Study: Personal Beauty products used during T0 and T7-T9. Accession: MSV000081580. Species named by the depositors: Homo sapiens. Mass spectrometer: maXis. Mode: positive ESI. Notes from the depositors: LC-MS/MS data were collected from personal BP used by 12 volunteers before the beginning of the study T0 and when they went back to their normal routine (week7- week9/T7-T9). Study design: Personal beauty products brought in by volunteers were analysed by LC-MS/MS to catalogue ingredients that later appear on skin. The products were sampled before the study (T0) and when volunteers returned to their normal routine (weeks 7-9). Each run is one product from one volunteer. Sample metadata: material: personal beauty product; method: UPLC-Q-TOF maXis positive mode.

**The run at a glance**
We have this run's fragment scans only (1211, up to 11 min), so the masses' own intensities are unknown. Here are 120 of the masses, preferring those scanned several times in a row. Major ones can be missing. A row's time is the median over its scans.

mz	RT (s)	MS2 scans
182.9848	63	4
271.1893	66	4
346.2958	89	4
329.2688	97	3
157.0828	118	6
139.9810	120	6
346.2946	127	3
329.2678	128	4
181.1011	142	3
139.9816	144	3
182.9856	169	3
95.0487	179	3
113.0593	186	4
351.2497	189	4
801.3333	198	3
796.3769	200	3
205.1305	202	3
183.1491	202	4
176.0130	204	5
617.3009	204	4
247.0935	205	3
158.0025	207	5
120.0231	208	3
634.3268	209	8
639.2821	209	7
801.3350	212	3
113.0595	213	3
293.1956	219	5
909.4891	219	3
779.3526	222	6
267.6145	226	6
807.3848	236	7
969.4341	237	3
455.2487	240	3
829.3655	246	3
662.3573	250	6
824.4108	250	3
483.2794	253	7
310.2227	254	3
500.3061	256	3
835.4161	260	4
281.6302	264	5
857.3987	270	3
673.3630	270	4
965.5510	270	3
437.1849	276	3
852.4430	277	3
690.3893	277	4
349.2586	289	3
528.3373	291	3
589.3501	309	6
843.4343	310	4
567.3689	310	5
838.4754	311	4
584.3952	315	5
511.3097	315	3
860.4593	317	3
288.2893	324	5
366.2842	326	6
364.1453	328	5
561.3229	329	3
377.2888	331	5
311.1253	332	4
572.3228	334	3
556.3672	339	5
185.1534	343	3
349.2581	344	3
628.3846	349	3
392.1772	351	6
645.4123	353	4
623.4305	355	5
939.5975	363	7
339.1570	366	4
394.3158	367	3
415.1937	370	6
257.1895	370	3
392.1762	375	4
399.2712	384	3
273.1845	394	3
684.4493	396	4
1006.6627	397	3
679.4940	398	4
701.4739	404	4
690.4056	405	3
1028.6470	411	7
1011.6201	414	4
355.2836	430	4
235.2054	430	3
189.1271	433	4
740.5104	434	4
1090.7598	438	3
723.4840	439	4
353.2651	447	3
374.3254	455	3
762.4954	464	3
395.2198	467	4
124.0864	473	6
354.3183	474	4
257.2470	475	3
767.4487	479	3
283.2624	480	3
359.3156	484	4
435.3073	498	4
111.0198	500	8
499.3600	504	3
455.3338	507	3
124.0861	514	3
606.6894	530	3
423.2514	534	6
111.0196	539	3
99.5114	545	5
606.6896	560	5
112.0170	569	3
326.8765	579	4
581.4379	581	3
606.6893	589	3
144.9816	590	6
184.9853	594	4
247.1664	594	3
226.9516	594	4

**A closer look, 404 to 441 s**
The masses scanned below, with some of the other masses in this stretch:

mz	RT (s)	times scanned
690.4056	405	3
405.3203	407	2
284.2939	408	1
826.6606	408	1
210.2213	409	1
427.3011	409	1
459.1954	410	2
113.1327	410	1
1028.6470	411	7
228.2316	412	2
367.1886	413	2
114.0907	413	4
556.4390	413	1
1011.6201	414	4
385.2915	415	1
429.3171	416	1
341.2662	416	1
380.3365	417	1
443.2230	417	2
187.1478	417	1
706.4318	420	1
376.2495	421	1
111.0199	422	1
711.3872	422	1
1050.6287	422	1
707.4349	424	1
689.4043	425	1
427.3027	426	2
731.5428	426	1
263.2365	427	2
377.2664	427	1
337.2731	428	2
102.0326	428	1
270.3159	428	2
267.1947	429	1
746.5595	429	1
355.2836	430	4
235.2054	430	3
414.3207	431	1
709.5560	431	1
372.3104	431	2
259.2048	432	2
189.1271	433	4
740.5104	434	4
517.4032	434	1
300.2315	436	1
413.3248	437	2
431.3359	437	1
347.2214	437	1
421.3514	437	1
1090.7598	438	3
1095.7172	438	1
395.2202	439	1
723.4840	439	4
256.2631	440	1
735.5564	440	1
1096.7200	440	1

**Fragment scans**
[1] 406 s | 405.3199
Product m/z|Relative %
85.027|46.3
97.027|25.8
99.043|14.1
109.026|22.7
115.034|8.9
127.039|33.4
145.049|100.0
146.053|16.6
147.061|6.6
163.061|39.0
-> [M+H]+ of C22H44O6; a weak lead is 2-hexadecoxy-6-(hydroxymethyl)oxane-3,4,5-triol, CCCCCCCCCCCCCCCCOC1OC(CO)C(O)C(O)C1O or something close to it.
Peak formulas, by exact mass:
  85.027 C4H5O2+
  97.027 C5H5O2+
  99.043 C5H7O2+
  127.039 C6H7O3+
  145.049 C6H9O4+
  163.061 C6H11O5+
Possible structures for C22H44O6 [M+H]+ (probability):
  2-hexadecoxy-6-(hydroxymethyl)oxane-3,4,5-triol, CCCCCCCCCCCCCCCCOC1OC(CO)C(O)C(O)C1O 49%
  other 51%

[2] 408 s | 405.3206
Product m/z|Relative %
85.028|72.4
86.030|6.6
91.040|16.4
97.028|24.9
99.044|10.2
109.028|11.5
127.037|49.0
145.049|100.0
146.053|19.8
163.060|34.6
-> [M+H]+ of C22H44O6; a weak lead is 2-hexadecoxy-6-(hydroxymethyl)oxane-3,4,5-triol, CCCCCCCCCCCCCCCCOC1OC(CO)C(O)C(O)C1O or something close to it.
Peak formulas, by exact mass:
  85.028 C4H5O2+
  91.040 C3H7O3+
  97.028 C5H5O2+
  99.044 C5H7O2+
  109.028 C6H5O2+
  145.049 C6H9O4+
  163.060 C6H11O5+
Possible structures for C22H44O6 [M+H]+ (probability):
  2-hexadecoxy-6-(hydroxymethyl)oxane-3,4,5-triol, CCCCCCCCCCCCCCCCOC1OC(CO)C(O)C(O)C1O 50%
  other 50%

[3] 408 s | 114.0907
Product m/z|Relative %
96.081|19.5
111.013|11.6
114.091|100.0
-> Ion C6H12NO+, likely [M+H]+ of C6H11NO; structure open. A better scan would help confirm this.
Peak formulas, by exact mass:
  96.081 C6H10N+ loss of H2O
  114.091 C6H12NO+ precursor

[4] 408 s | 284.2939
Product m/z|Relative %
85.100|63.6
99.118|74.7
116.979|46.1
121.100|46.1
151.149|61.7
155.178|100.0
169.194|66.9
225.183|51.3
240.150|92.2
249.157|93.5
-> Best ion formula, uncertain: C18H38NO+. Much of the strong signal is not assigned to this ion.

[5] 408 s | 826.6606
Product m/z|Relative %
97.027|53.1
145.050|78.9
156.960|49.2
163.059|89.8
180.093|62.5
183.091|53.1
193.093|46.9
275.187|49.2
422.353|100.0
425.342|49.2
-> Elutes with scan 1, and the two masses fit one molecule, C22H44O6, as [M+H]+ there and [2M+NH4]+ here. That would make the ion C44H92NO12+.

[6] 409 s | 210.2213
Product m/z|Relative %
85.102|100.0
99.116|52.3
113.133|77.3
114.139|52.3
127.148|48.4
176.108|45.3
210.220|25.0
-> Composition C14H28N+; not identified further.
Peak formulas, by exact mass:
  85.102 C6H13+
  99.116 C7H15+
  113.133 C8H17+ loss of C6H11N
  127.148 C9H19+ loss of C5H9N
  210.220 C14H28N+ precursor

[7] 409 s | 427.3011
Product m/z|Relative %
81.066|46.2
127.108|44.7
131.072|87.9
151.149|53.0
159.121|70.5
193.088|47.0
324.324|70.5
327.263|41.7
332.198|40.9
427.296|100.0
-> Elutes with scan 1, and the two masses fit one molecule, C22H44O6, as [M+H]+ there and [M+Na]+ here. Without that clue: Fragments with one fitting formula: 151.149 C11H19+.

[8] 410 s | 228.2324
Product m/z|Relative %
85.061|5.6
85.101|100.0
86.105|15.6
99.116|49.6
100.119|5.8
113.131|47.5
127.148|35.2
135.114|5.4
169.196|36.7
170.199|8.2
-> Composition C14H30NO+; not identified further.
Peak formulas, by exact mass:
  85.101 C6H13+
  99.116 C7H15+
  113.131 C8H17+
  127.148 C9H19+
  169.196 C12H25+ loss of C2H5NO

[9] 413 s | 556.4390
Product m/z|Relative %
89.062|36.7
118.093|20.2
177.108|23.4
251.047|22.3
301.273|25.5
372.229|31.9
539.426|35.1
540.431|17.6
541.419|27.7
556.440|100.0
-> Best ion formula, uncertain: C28H62NO9+. A better scan would help confirm this.

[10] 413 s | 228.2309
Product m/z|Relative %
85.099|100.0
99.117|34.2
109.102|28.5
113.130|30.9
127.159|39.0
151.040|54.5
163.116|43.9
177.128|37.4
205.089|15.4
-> Best ion formula, uncertain: C14H30NO+. Much of the strong signal is not assigned to this ion.

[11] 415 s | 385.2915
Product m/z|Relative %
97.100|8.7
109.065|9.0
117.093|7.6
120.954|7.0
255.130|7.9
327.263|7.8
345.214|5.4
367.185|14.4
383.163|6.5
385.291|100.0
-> Best ion formula, uncertain: C22H41O5+. A better scan would help confirm this.

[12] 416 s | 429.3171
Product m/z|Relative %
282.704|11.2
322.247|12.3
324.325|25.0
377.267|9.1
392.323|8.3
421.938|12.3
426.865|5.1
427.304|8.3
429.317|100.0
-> Best ion formula, uncertain: C22H46NaO6+. This ion alone may not settle the call.

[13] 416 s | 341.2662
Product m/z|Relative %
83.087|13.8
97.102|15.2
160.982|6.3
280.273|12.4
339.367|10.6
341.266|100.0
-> Best ion formula, uncertain: C18H38NaO4+. This ion alone may not settle the call.

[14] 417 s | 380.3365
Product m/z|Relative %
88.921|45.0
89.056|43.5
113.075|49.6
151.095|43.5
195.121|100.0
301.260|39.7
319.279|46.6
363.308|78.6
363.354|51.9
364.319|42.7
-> Best ion formula, uncertain: C20H46NO5+.

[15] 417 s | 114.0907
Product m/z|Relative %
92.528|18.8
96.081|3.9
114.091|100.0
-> Best ion formula, uncertain: C6H12NO+. A better scan would help confirm this.

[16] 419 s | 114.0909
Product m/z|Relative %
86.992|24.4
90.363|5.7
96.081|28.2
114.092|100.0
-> Best ion formula, uncertain: C6H12NO+. A better scan would help confirm this.

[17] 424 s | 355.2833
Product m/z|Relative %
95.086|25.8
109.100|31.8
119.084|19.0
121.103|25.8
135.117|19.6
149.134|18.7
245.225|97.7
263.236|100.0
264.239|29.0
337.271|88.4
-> C21H38O4, [M+H]+: MG 18:2 or an isomer (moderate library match).
Peak formulas, by exact mass:
  95.086 C7H11+
  109.100 C8H13+
  119.084 C9H11+
  135.117 C10H15+
  245.225 C18H29+
  263.236 C18H31O+ loss of C3H8O3
  337.271 C21H37O3+ loss of H2O

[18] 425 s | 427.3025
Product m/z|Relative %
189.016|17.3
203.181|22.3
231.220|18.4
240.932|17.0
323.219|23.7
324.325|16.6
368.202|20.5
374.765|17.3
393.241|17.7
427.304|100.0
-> Best ion formula, uncertain: C22H44NaO6+. This ion alone may not settle the call.

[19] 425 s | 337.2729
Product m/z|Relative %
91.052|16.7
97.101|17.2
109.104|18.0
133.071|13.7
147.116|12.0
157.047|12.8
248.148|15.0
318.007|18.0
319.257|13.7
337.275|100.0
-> Composition C21H37O3+; not identified further. A better scan would help confirm this.

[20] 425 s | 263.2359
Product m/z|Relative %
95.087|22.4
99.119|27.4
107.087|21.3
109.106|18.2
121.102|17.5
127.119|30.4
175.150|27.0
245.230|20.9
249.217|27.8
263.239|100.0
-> Composition C18H31O+; not identified further. A better scan would help confirm this. Much of the strong signal is not assigned to this ion.

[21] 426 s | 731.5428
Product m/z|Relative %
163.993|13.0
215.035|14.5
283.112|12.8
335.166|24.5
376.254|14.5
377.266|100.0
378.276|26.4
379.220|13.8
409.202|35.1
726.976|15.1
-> Appears at about the same time as scan 17, and the two masses fit one molecule, C21H38O4, as [M+H]+ there and [2M+Na]+ here. The ion is then C42H76NaO8+.
Peak formulas, by exact mass:
  215.035 C12H7O4+

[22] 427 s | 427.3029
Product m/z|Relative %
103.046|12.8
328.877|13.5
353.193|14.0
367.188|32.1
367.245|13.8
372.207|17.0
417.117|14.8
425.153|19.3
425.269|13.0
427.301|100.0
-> Composition C22H44NaO6+; not identified further. This ion alone may not settle the call. Much of the strong signal is not assigned to this ion.

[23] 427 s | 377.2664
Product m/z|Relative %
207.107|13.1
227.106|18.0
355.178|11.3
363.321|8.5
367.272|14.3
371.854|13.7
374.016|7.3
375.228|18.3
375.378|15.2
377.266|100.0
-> Elutes with scan 17, and the two masses fit one molecule, C21H38O4, as [M+H]+ there and [M+Na]+ here. So this ion is probably C21H38NaO4+.

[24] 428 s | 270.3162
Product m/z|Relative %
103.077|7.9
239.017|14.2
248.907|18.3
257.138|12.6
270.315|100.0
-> Best ion formula, uncertain: C18H40N+.

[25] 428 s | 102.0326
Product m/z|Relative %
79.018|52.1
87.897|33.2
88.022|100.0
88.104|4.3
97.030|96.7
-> No annotation.

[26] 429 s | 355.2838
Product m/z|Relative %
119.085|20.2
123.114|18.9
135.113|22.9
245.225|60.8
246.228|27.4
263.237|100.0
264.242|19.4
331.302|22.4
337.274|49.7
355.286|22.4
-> Likely the lipid MG 18:2 (C21H38O4, [M+H]+).
Peak formulas, by exact mass:
  119.085 C9H11+
  245.225 C18H29+
  263.237 C18H31O+ loss of C3H8O3
  337.274 C21H37O3+ loss of H2O
  355.286 C21H39O4+ precursor

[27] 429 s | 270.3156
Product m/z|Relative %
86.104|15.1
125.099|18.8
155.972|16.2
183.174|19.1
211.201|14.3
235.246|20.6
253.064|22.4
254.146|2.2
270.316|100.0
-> Best ion formula, uncertain: C18H40N+.

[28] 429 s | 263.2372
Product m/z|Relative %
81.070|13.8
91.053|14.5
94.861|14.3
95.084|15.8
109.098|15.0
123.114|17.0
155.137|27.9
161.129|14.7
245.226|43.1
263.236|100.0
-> Composition C18H31O+; not identified further. May be an in-source fragment.

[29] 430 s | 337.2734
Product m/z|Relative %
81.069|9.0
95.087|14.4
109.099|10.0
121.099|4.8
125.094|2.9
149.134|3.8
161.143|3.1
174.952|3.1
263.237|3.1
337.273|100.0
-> Composition C21H37O3+; not identified further. May be an in-source fragment.

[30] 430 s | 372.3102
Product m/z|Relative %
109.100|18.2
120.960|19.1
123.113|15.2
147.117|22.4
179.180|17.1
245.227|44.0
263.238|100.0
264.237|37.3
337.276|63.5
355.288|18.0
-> Appears at about the same time as scan 26, and the two masses fit one molecule, C21H38O4, as [M+H]+ there and [M+NH4]+ here. A weak lead: MG 18:2, C21H38O4, [M+NH4]+.
Peak formulas, by exact mass:
  109.100 C8H13+
  147.117 C11H15+
  179.180 C13H23+
  245.227 C18H29+
  263.238 C18H31O+
  337.276 C21H37O3+ loss of H2O + NH3

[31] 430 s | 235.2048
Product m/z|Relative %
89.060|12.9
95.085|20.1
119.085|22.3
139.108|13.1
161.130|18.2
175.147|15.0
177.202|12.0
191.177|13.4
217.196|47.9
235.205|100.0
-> Best ion formula, uncertain: C16H27O+.

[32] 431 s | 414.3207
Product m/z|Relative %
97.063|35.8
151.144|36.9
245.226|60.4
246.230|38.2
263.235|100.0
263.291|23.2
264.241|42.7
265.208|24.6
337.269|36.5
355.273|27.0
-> Best ion formula, uncertain: C23H44NO5+. A better scan would help confirm this. Much of the strong signal is not assigned to this ion.

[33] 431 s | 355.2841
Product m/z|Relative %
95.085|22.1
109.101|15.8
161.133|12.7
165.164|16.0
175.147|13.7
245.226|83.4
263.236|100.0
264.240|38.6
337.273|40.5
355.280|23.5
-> Level 3: C21H38O4 | [M+H]+ | MG 18:2 or isomer.
Peak formulas, by exact mass:
  95.085 C7H11+
  109.101 C8H13+
  161.133 C12H17+
  165.164 C12H21+
  175.147 C13H19+
  245.226 C18H29+
  263.236 C18H31O+ loss of C3H8O3
  337.273 C21H37O3+ loss of H2O
  355.280 C21H39O4+ precursor

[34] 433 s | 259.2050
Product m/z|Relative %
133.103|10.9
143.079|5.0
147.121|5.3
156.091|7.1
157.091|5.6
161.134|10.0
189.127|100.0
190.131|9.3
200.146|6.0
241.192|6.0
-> Ion C18H27O+, likely [M+H]+ of C18H26O; structure open. A better scan would help confirm this.
Peak formulas, by exact mass:
  189.127 C13H17O+ loss of C5H10
Possible structures for C18H26O [M+H]+ (probability):
  Versalide, CCc1cc2c(cc1C(C)=O)C(C)(C)CCC2(C)C 16%
  traseolide, CC(=O)c1cc2c(cc1C)C(C)(C)C(C)C2C(C)C 4%
  Tonalide, CC(=O)c1cc2c(cc1C)C(C)(C)C(C)CC2(C)C 4%
  CC(=O)c1cc2c(cc1C)C(C)(C)CC(C)C2(C)C 3%
  other 73%

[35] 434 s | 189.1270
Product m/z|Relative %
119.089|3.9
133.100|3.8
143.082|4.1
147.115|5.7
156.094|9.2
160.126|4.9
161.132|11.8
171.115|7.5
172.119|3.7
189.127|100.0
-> Composition C13H17O+; not identified further.

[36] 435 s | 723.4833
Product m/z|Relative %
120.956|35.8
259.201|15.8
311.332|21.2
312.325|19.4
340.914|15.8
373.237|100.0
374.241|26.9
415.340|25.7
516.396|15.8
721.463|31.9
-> Formula candidates: C34H74N2NaO8P2+, score 0.18.

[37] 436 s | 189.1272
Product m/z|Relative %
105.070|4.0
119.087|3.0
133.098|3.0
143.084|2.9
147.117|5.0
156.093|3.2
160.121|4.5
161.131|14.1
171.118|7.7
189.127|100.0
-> Composition C13H17O+; not identified further.
Peak formulas, by exact mass:
  105.070 C8H9+ loss of C5H8O
  119.087 C9H11+ loss of C4H6O
  143.084 C11H11+ loss of C2H6O
  147.117 C11H15+ loss of C2H2O
  161.131 C12H17+ loss of CO
  171.118 C13H15+ loss of H2O
  189.127 C13H17O+ precursor

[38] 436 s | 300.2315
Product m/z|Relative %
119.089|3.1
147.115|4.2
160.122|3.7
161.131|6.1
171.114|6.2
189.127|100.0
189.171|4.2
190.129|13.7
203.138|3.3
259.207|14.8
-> Best ion formula, uncertain: C20H30NO+. This ion alone may not settle the call.
Peak formulas, by exact mass:
  161.131 C12H17+
  189.127 C13H17O+
  259.207 C18H27O+ loss of C2H3N

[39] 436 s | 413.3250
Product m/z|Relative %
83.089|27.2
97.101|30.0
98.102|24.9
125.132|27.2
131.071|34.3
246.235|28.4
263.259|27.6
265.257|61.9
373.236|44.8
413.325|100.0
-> Best ion formula, uncertain: C24H45O5+. This ion alone may not settle the call.

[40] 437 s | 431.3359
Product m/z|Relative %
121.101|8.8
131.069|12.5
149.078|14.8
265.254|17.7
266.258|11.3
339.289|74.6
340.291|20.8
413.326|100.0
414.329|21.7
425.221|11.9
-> Best ion formula, uncertain: C24H47O6+.
Peak formulas, by exact mass:
  121.101 C9H13+
  131.069 C6H11O3+
  265.254 C18H33O+
  339.289 C21H39O3+ loss of C3H8O3
  413.326 C24H45O5+ loss of H2O

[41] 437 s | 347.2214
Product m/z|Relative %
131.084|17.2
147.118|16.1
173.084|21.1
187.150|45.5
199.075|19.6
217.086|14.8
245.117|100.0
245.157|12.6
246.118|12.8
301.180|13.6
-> Composition C21H31O4+; not identified further.
Peak formulas, by exact mass:
  131.084 C10H11+
  147.118 C11H15+
  187.150 C14H19+
  217.086 C13H13O3+
  245.117 C15H17O3+
  301.180 C19H25O3+ loss of C2H6O

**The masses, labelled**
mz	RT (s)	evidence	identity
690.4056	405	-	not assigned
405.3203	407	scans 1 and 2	tentatively 2-hexadecoxy-6-(hydroxymethyl)oxane-3,4,5-triol or an isomer, C22H44O6 [M+H]+
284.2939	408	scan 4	tentatively C18H38NO+ (the spectrum may be mixed)
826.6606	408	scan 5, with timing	probably [2M+NH4]+ of the molecule that gives 405.3203 (C22H44O6)
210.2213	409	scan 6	C14H28N+
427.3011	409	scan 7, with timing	probably [M+Na]+ of the molecule that gives 405.3203 (C22H44O6)
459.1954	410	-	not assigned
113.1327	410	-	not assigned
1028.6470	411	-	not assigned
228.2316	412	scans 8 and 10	C14H30NO+
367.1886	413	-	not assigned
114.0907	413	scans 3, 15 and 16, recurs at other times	probably C6H11NO [M+H]+ (perhaps background, or a peak's tail)
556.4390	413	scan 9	tentatively C28H62NO9+
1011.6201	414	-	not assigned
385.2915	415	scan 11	tentatively C22H41O5+
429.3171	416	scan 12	tentatively C22H46NaO6+
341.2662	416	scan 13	tentatively C18H38NaO4+
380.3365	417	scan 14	tentatively C20H46NO5+
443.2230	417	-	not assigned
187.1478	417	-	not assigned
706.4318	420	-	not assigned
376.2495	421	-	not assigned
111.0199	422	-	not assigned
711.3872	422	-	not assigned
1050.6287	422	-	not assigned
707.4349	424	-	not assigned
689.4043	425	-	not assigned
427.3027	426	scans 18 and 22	tentatively C22H44NaO6+
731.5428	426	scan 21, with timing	probably [2M+Na]+ of the molecule that gives 355.2836 (likely MG 18:2)
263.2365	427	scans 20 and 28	probably C18H31O+ (the spectrum may be mixed)
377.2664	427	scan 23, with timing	probably [M+Na]+ of the molecule that gives 355.2836 (likely MG 18:2)
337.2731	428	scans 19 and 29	probably C21H37O3+
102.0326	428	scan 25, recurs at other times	not assigned (perhaps background, or a peak's tail)
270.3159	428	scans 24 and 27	tentatively C18H40N+
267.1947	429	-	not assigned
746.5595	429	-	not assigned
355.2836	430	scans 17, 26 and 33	likely MG 18:2, C21H38O4 [M+H]+
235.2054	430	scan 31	tentatively C16H27O+
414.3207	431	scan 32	tentatively C23H44NO5+ (the spectrum may be mixed)
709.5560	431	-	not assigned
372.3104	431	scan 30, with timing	probably [M+NH4]+ of the molecule that gives 355.2836 (likely MG 18:2)
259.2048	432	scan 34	probably C18H26O [M+H]+
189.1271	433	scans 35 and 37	probably C13H17O+
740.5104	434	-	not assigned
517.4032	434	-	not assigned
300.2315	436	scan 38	tentatively C20H30NO+
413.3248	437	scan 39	tentatively C24H45O5+
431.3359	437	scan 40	tentatively C24H47O6+
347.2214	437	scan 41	C21H31O4+
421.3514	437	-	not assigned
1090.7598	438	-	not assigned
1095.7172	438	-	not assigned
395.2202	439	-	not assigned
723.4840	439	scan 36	not assigned
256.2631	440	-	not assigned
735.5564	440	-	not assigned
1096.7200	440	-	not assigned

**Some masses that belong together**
- At 407 s, 3 masses probably come from one molecule, tentatively 2-hexadecoxy-6-(hydroxymethyl)oxane-3,4,5-triol or an isomer (C22H44O6): 405.3203 [M+H]+, 427.3011 [M+Na]+ and 826.6606 [2M+NH4]+.
- At 430 s, 4 masses probably come from one molecule, likely MG 18:2 (C21H38O4): 355.2836 [M+H]+, 377.2664 [M+Na]+, 372.3104 [M+NH4]+ and 731.5428 [2M+Na]+.